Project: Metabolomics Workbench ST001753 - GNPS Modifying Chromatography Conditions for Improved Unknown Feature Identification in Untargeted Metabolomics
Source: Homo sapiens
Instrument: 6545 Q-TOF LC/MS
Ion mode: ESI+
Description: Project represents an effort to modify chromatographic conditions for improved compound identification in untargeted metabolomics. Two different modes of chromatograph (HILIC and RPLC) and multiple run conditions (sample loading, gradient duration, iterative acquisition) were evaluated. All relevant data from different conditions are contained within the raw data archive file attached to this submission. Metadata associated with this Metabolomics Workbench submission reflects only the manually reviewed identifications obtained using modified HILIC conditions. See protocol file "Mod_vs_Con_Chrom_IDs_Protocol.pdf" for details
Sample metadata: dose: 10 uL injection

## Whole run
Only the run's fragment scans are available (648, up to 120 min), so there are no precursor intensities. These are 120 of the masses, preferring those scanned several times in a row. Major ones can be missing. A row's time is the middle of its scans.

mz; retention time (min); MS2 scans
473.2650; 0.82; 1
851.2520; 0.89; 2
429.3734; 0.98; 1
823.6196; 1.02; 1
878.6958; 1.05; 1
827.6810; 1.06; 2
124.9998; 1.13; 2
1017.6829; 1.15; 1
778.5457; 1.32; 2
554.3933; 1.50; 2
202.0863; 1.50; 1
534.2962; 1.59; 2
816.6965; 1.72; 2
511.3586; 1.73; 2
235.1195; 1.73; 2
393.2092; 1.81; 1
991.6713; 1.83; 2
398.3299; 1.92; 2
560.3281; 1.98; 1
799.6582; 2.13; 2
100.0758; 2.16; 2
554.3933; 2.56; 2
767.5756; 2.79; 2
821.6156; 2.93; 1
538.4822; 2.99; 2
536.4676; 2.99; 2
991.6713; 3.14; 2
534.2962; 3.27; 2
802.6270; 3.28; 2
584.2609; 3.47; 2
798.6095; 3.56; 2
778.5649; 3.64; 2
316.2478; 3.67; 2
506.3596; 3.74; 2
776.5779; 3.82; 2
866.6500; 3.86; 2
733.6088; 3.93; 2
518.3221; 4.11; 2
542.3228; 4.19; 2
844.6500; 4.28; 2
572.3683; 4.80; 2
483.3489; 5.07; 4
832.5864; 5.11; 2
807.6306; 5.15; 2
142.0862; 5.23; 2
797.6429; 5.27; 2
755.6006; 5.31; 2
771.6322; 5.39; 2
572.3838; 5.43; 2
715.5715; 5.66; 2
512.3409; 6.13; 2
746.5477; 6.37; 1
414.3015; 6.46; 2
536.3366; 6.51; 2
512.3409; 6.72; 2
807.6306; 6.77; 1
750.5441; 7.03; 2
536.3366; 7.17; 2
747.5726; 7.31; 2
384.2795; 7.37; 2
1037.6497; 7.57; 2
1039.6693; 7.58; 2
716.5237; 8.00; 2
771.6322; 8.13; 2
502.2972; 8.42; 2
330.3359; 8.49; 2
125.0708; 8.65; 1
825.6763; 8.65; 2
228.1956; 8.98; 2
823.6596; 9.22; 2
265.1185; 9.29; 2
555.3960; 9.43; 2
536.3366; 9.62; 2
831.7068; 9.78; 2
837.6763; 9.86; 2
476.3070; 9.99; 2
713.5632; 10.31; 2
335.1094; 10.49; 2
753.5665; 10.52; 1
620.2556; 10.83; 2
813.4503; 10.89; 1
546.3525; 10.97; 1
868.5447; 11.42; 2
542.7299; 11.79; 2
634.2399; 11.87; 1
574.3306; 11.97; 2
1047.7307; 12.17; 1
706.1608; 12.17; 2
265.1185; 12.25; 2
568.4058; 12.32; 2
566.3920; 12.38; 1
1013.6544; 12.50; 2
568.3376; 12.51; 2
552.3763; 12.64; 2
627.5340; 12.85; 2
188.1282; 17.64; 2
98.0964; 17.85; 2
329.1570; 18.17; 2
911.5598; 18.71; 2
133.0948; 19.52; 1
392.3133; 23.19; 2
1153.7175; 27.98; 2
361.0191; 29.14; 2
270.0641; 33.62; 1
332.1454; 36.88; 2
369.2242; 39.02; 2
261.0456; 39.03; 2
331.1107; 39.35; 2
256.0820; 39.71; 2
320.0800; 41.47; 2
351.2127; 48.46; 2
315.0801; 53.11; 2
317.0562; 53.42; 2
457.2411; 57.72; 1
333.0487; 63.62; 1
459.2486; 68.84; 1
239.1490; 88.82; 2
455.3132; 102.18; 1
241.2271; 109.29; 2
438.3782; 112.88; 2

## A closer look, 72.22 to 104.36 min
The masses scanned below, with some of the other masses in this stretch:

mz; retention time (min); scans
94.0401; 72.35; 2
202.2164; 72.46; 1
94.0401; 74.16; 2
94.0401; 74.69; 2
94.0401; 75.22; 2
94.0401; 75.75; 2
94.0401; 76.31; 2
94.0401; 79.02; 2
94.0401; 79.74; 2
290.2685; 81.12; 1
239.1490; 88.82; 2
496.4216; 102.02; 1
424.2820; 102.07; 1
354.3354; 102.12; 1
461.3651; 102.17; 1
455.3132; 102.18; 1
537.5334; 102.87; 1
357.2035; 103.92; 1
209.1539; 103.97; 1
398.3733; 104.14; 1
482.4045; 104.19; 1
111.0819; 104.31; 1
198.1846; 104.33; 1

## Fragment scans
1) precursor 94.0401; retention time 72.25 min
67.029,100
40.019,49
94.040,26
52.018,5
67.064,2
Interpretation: Ion C4H4N3+, likely [M+H]+ of C4H3N3; structure open.
Chance of each structure for C4H3N3 [M+H]+:
- 1H-imidazole-5-carbonitrile, N#Cc1cnc[nH]1: 8%
- 2-(aminomethylidene)propanedinitrile, N#CC(C#N)=CN: 7%
- something else: 85%
Peaks:
- m/z 40.019 C2H2N+ (loss of C2H2N2)
- m/z 52.018 C3H2N+ (loss of CH2N2)
- m/z 67.029 C3H3N2+ (loss of HCN)
- m/z 94.040 C4H4N3+ precursor

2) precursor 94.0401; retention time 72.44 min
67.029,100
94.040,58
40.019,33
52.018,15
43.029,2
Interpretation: Ion C4H4N3+, likely [M+H]+ of C4H3N3; structure open.
Chance of each structure for C4H3N3 [M+H]+:
- 1H-imidazole-5-carbonitrile, N#Cc1cnc[nH]1: 8%
- 2-(aminomethylidene)propanedinitrile, N#CC(C#N)=CN: 7%
- something else: 85%
Peaks:
- m/z 40.019 C2H2N+ (loss of C2H2N2)
- m/z 52.018 C3H2N+ (loss of CH2N2)
- m/z 67.029 C3H3N2+ (loss of HCN)
- m/z 94.040 C4H4N3+ precursor

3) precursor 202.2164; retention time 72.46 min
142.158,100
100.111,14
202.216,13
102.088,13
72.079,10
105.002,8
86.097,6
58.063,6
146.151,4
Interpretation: Ion C12H28NO+, likely [M+H]+ of C12H27NO; structure open. Class: Organonitrogen compounds.
Chance of each structure for C12H27NO [M+H]+:
- 4-(dibutylamino)butan-2-ol, CCCCN(CCCC)CCC(C)O (in silico): 11%
- something else: 89%
Peaks:
- m/z 72.079 C4H10N+
- m/z 86.097 C5H12N+
- m/z 100.111 C6H14N+
- m/z 142.158 C9H20N+ (loss of C3H8O)
- m/z 202.216 C12H28NO+ precursor

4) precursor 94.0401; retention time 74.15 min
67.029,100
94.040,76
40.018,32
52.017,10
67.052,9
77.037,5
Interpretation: Ion C4H4N3+, likely [M+H]+ of C4H3N3; structure open.
Chance of each structure for C4H3N3 [M+H]+:
- 1H-imidazole-5-carbonitrile, N#Cc1cnc[nH]1: 8%
- 2-(aminomethylidene)propanedinitrile, N#CC(C#N)=CN: 7%
- something else: 85%
Peaks:
- m/z 40.018 C2H2N+ (loss of C2H2N2)
- m/z 52.017 C3H2N+ (loss of CH2N2)
- m/z 67.029 C3H3N2+ (loss of HCN)
- m/z 94.040 C4H4N3+ precursor

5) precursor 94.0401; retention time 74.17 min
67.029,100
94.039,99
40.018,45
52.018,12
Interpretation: Ion C4H4N3+, likely [M+H]+ of C4H3N3; structure open.
Chance of each structure for C4H3N3 [M+H]+:
- 1H-imidazole-5-carbonitrile, N#Cc1cnc[nH]1: 8%
- 2-(aminomethylidene)propanedinitrile, N#CC(C#N)=CN: 7%
- something else: 85%
Peaks:
- m/z 40.018 C2H2N+ (loss of C2H2N2)
- m/z 52.018 C3H2N+ (loss of CH2N2)
- m/z 67.029 C3H3N2+ (loss of HCN)
- m/z 94.039 C4H4N3+ precursor

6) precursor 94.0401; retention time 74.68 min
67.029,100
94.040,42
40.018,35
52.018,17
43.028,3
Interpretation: Ion C4H4N3+, likely [M+H]+ of C4H3N3; structure open.
Chance of each structure for C4H3N3 [M+H]+:
- 1H-imidazole-5-carbonitrile, N#Cc1cnc[nH]1: 8%
- 2-(aminomethylidene)propanedinitrile, N#CC(C#N)=CN: 7%
- something else: 85%
Peaks:
- m/z 40.018 C2H2N+ (loss of C2H2N2)
- m/z 52.018 C3H2N+ (loss of CH2N2)
- m/z 67.029 C3H3N2+ (loss of HCN)
- m/z 94.040 C4H4N3+ precursor

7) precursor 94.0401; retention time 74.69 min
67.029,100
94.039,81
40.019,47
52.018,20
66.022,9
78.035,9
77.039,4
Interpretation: Ion C4H4N3+, likely [M+H]+ of C4H3N3; structure open.
Chance of each structure for C4H3N3 [M+H]+:
- 1H-imidazole-5-carbonitrile, N#Cc1cnc[nH]1: 8%
- 2-(aminomethylidene)propanedinitrile, N#CC(C#N)=CN: 7%
- something else: 85%
Peaks:
- m/z 40.019 C2H2N+ (loss of C2H2N2)
- m/z 52.018 C3H2N+ (loss of CH2N2)
- m/z 67.029 C3H3N2+ (loss of HCN)
- m/z 94.039 C4H4N3+ precursor

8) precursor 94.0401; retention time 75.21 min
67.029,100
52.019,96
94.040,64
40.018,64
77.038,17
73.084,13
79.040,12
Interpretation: Ion C4H4N3+, likely [M+H]+ of C4H3N3; structure open.
Chance of each structure for C4H3N3 [M+H]+:
- 1H-imidazole-5-carbonitrile, N#Cc1cnc[nH]1: 8%
- 2-(aminomethylidene)propanedinitrile, N#CC(C#N)=CN: 7%
- something else: 85%
Peaks:
- m/z 40.018 C2H2N+ (loss of C2H2N2)
- m/z 52.019 C3H2N+ (loss of CH2N2)
- m/z 67.029 C3H3N2+ (loss of HCN)
- m/z 94.040 C4H4N3+ precursor

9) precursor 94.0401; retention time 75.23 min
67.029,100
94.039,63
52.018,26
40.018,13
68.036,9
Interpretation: Ion C4H4N3+, likely [M+H]+ of C4H3N3; structure open.
Chance of each structure for C4H3N3 [M+H]+:
- 1H-imidazole-5-carbonitrile, N#Cc1cnc[nH]1: 8%
- 2-(aminomethylidene)propanedinitrile, N#CC(C#N)=CN: 7%
- something else: 85%
Peaks:
- m/z 40.018 C2H2N+ (loss of C2H2N2)
- m/z 52.018 C3H2N+ (loss of CH2N2)
- m/z 67.029 C3H3N2+ (loss of HCN)
- m/z 94.039 C4H4N3+ precursor

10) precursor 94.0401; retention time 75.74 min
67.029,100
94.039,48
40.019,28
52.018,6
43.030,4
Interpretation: Ion C4H4N3+, likely [M+H]+ of C4H3N3; structure open.
Chance of each structure for C4H3N3 [M+H]+:
- 1H-imidazole-5-carbonitrile, N#Cc1cnc[nH]1: 8%
- 2-(aminomethylidene)propanedinitrile, N#CC(C#N)=CN: 7%
- something else: 85%
Peaks:
- m/z 40.019 C2H2N+ (loss of C2H2N2)
- m/z 52.018 C3H2N+ (loss of CH2N2)
- m/z 67.029 C3H3N2+ (loss of HCN)
- m/z 94.039 C4H4N3+ precursor

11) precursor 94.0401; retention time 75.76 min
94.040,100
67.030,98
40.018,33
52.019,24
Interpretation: Ion C4H4N3+, likely [M+H]+ of C4H3N3; structure open.
Chance of each structure for C4H3N3 [M+H]+:
- 1H-imidazole-5-carbonitrile, N#Cc1cnc[nH]1: 8%
- 2-(aminomethylidene)propanedinitrile, N#CC(C#N)=CN: 7%
- something else: 85%
Peaks:
- m/z 40.018 C2H2N+ (loss of C2H2N2)
- m/z 52.019 C3H2N+ (loss of CH2N2)
- m/z 67.030 C3H3N2+ (loss of HCN)
- m/z 94.040 C4H4N3+ precursor

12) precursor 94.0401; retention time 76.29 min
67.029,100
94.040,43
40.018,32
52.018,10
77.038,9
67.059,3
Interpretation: Ion C4H4N3+, likely [M+H]+ of C4H3N3; structure open.
Chance of each structure for C4H3N3 [M+H]+:
- 1H-imidazole-5-carbonitrile, N#Cc1cnc[nH]1: 8%
- 2-(aminomethylidene)propanedinitrile, N#CC(C#N)=CN: 7%
- something else: 85%
Peaks:
- m/z 40.018 C2H2N+ (loss of C2H2N2)
- m/z 52.018 C3H2N+ (loss of CH2N2)
- m/z 67.029 C3H3N2+ (loss of HCN)
- m/z 94.040 C4H4N3+ precursor

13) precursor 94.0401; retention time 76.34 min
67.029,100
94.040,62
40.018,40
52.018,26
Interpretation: Ion C4H4N3+, likely [M+H]+ of C4H3N3; structure open.
Chance of each structure for C4H3N3 [M+H]+:
- 1H-imidazole-5-carbonitrile, N#Cc1cnc[nH]1: 8%
- 2-(aminomethylidene)propanedinitrile, N#CC(C#N)=CN: 7%
- something else: 85%
Peaks:
- m/z 40.018 C2H2N+ (loss of C2H2N2)
- m/z 52.018 C3H2N+ (loss of CH2N2)
- m/z 67.029 C3H3N2+ (loss of HCN)
- m/z 94.040 C4H4N3+ precursor

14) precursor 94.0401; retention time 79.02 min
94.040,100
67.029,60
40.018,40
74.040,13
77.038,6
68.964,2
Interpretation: Ion C4H4N3+, likely [M+H]+ of C4H3N3; structure open.
Chance of each structure for C4H3N3 [M+H]+:
- 1H-imidazole-5-carbonitrile, N#Cc1cnc[nH]1: 8%
- 2-(aminomethylidene)propanedinitrile, N#CC(C#N)=CN: 7%
- something else: 85%
Peaks:
- m/z 40.018 C2H2N+ (loss of C2H2N2)
- m/z 67.029 C3H3N2+ (loss of HCN)
- m/z 94.040 C4H4N3+ precursor

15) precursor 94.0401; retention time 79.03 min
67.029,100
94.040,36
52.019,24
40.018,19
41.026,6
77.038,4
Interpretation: Ion C4H4N3+, likely [M+H]+ of C4H3N3; structure open.
Chance of each structure for C4H3N3 [M+H]+:
- 1H-imidazole-5-carbonitrile, N#Cc1cnc[nH]1: 8%
- 2-(aminomethylidene)propanedinitrile, N#CC(C#N)=CN: 7%
- something else: 85%
Peaks:
- m/z 40.018 C2H2N+ (loss of C2H2N2)
- m/z 52.019 C3H2N+ (loss of CH2N2)
- m/z 67.029 C3H3N2+ (loss of HCN)
- m/z 94.040 C4H4N3+ precursor

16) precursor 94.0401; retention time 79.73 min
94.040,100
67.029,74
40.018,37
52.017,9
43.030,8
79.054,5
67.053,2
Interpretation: Ion C4H4N3+, likely [M+H]+ of C4H3N3; structure open.
Chance of each structure for C4H3N3 [M+H]+:
- 1H-imidazole-5-carbonitrile, N#Cc1cnc[nH]1: 8%
- 2-(aminomethylidene)propanedinitrile, N#CC(C#N)=CN: 7%
- something else: 85%
Peaks:
- m/z 40.018 C2H2N+ (loss of C2H2N2)
- m/z 52.017 C3H2N+ (loss of CH2N2)
- m/z 67.029 C3H3N2+ (loss of HCN)
- m/z 94.040 C4H4N3+ precursor

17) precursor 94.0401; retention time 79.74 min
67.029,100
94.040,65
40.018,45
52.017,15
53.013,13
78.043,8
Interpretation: Ion C4H4N3+, likely [M+H]+ of C4H3N3; structure open.
Chance of each structure for C4H3N3 [M+H]+:
- 1H-imidazole-5-carbonitrile, N#Cc1cnc[nH]1: 8%
- 2-(aminomethylidene)propanedinitrile, N#CC(C#N)=CN: 7%
- something else: 85%
Peaks:
- m/z 40.018 C2H2N+ (loss of C2H2N2)
- m/z 52.017 C3H2N+ (loss of CH2N2)
- m/z 53.013 C2HN2+ (loss of C2H3N)
- m/z 67.029 C3H3N2+ (loss of HCN)
- m/z 94.040 C4H4N3+ precursor

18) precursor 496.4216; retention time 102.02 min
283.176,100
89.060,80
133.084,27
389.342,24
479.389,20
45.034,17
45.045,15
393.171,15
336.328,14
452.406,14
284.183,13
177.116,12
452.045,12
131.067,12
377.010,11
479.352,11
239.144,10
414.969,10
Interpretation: Ion formula probably C26H58NO7+.

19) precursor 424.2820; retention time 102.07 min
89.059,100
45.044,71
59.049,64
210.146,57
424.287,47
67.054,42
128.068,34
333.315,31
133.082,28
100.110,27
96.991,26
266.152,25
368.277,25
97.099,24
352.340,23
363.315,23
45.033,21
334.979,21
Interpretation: Fragments with one fitting formula: 89.059 C4H9O2+, 67.054 C5H7+, 59.049 C3H7O+, 45.033 C2H5O+. Possible markers: 89.059 (polyethylene glycol unit).

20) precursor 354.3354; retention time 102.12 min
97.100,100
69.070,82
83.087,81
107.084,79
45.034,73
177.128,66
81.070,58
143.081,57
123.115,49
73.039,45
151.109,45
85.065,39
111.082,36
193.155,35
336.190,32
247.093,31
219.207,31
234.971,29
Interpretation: Ion formula probably C22H44NO2+. This ion alone may not settle the call.

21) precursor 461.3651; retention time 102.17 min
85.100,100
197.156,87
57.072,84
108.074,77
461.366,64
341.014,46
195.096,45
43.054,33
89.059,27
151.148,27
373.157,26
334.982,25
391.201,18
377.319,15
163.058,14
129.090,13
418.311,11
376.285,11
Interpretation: Fragments with one fitting formula: 151.148 C11H19+, 89.059 C4H9O2+, 85.100 C6H13+, 43.054 C3H7+. Possible markers: 89.059 (polyethylene glycol unit).

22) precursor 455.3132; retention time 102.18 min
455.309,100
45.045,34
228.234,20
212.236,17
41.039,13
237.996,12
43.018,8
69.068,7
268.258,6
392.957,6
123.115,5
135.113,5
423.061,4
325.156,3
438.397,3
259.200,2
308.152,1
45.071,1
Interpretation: Ion formula C27H44NaO4+; adduct and structure open. This ion alone may not settle the call.

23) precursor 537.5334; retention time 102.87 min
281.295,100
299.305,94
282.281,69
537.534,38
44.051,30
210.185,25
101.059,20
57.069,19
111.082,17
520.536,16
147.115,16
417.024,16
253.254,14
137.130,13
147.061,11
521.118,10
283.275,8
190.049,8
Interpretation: Ion C34H69N2O2+, likely [M+H]+ of C34H68N2O2; structure open. Class: Fatty Acyls.
Chance of each structure for C34H68N2O2 [M+H]+:
- N-[2-(hexadecanoylamino)ethyl]hexadecanamide, CCCCCCCCCCCCCCCC(=O)NCCNC(=O)CCCCCCCCCCCCCCC: 43%
- 2-hexyl-N-[2-(2-hexyldecanoylamino)ethyl]decanamide, CCCCCCCCC(CCCCCC)C(=O)NCCNC(=O)C(CCCCCC)CCCCCCCC: 12%
- something else: 45%
Peaks:
- m/z 57.069 C4H9+
- m/z 101.059 C5H9O2+
- m/z 210.185 C13H24NO+
- m/z 281.295 C18H37N2+
- m/z 282.281 C18H36NO+
- m/z 283.275 C17H35N2O+
- m/z 299.305 C18H39N2O+
- m/z 537.534 C34H69N2O2+ precursor

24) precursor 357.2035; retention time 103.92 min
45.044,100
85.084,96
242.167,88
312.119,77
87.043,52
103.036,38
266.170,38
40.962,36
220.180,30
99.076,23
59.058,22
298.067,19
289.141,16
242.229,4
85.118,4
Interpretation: Mass differences fit C5H8 to 289.141. Fragments with one fitting formula: 87.043 C4H7O2+.

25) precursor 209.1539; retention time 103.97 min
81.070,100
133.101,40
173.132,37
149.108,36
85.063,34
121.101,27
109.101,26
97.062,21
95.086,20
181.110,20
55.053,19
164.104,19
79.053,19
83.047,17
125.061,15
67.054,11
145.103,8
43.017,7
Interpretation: Ion C13H21O2+, likely [M+H]+ of C13H20O2; structure open. Class: Oxepanes.
Chance of each structure for C13H20O2 [M+H]+:
- CC(=O)C=CC12OC1(C)CCCC2(C)C: 30%
- something else: 70%
Peaks:
- m/z 43.017 C2H3O+
- m/z 55.053 C4H7+
- m/z 67.054 C5H7+
- m/z 79.053 C6H7+
- m/z 81.070 C6H9+
- m/z 95.086 C7H11+
- m/z 109.101 C8H13+
- m/z 121.101 C9H13+ (loss of C4H8O2)
- m/z 133.101 C10H13+ (loss of C3H8O2)
- m/z 173.132 C13H17+ (loss of 2 H2O)

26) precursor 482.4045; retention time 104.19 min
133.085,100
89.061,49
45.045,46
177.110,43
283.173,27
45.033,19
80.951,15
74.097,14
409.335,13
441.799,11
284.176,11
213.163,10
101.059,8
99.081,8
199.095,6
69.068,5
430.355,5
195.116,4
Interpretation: Ion C25H56NO7+, likely [M+NH4]+ of C25H52O7; structure open.
Chance of each structure for C25H52O7 [M+NH4]+:
- CCCCCCCCCCCCCOCCOCCOCCOCCOCCOCCO: 12%
- CCCCCCCCCCCC(C)OCCOCCOCCOCCOCCOCCO (in silico): 7%
- something else: 81%
Peaks:
- m/z 45.033 C2H5O+
- m/z 99.081 C6H11O+
- m/z 101.059 C5H9O2+
- m/z 199.095 C10H15O4+
- m/z 213.163 C16H21+
- m/z 283.173 C12H27O7+
- m/z 430.355 C24H48NO5+

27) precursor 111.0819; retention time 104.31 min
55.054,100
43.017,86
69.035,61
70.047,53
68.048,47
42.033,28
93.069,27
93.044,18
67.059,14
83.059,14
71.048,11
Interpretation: Mass differences fit C3H6 to 69.035. Fragments with one fitting formula: 69.035 C4H5O+, 55.054 C4H7+, 43.017 C2H3O+.

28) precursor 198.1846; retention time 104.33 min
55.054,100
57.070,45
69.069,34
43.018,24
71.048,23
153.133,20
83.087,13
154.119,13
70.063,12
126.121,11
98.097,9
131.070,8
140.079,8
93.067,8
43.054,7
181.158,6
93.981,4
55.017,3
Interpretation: Ion formula C12H24NO+; adduct and structure open.
Peaks:
- m/z 43.018 C2H3O+
- m/z 43.054 C3H7+
- m/z 55.054 C4H7+
- m/z 57.070 C4H9+
- m/z 69.069 C5H9+
- m/z 71.048 C4H7O+
- m/z 98.097 C6H12N+
- m/z 181.158 C12H21O+ (loss of NH3)

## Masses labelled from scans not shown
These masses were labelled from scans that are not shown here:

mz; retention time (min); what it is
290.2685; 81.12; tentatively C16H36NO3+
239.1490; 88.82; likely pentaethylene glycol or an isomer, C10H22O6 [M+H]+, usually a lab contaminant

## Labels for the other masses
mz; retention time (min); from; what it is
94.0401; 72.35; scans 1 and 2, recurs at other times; probably C4H3N3 [M+H]+ (perhaps background, or a peak's tail)
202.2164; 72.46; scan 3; probably C12H27NO [M+H]+
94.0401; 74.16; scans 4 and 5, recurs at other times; probably C4H3N3 [M+H]+ (perhaps background, or a peak's tail)
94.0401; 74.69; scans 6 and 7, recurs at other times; probably C4H3N3 [M+H]+ (perhaps background, or a peak's tail)
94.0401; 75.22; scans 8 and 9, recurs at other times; probably C4H3N3 [M+H]+ (perhaps background, or a peak's tail)
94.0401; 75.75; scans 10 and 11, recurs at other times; probably C4H3N3 [M+H]+ (perhaps background, or a peak's tail)
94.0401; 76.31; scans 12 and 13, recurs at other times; probably C4H3N3 [M+H]+ (perhaps background, or a peak's tail)
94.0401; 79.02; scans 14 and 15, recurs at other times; probably C4H3N3 [M+H]+ (perhaps background, or a peak's tail)
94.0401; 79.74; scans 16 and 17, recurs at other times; probably C4H3N3 [M+H]+ (perhaps background, or a peak's tail)
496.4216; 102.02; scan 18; tentatively C26H58NO7+
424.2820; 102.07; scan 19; no label
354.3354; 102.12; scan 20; tentatively C22H44NO2+
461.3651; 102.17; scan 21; no label
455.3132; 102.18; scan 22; probably C27H44NaO4+
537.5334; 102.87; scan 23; probably C34H68N2O2 [M+H]+
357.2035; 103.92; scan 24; no label
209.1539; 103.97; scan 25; probably C13H20O2 [M+H]+
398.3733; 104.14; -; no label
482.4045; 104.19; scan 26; probably C25H52O7 [M+NH4]+
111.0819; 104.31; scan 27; no label
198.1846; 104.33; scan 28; C12H24NO+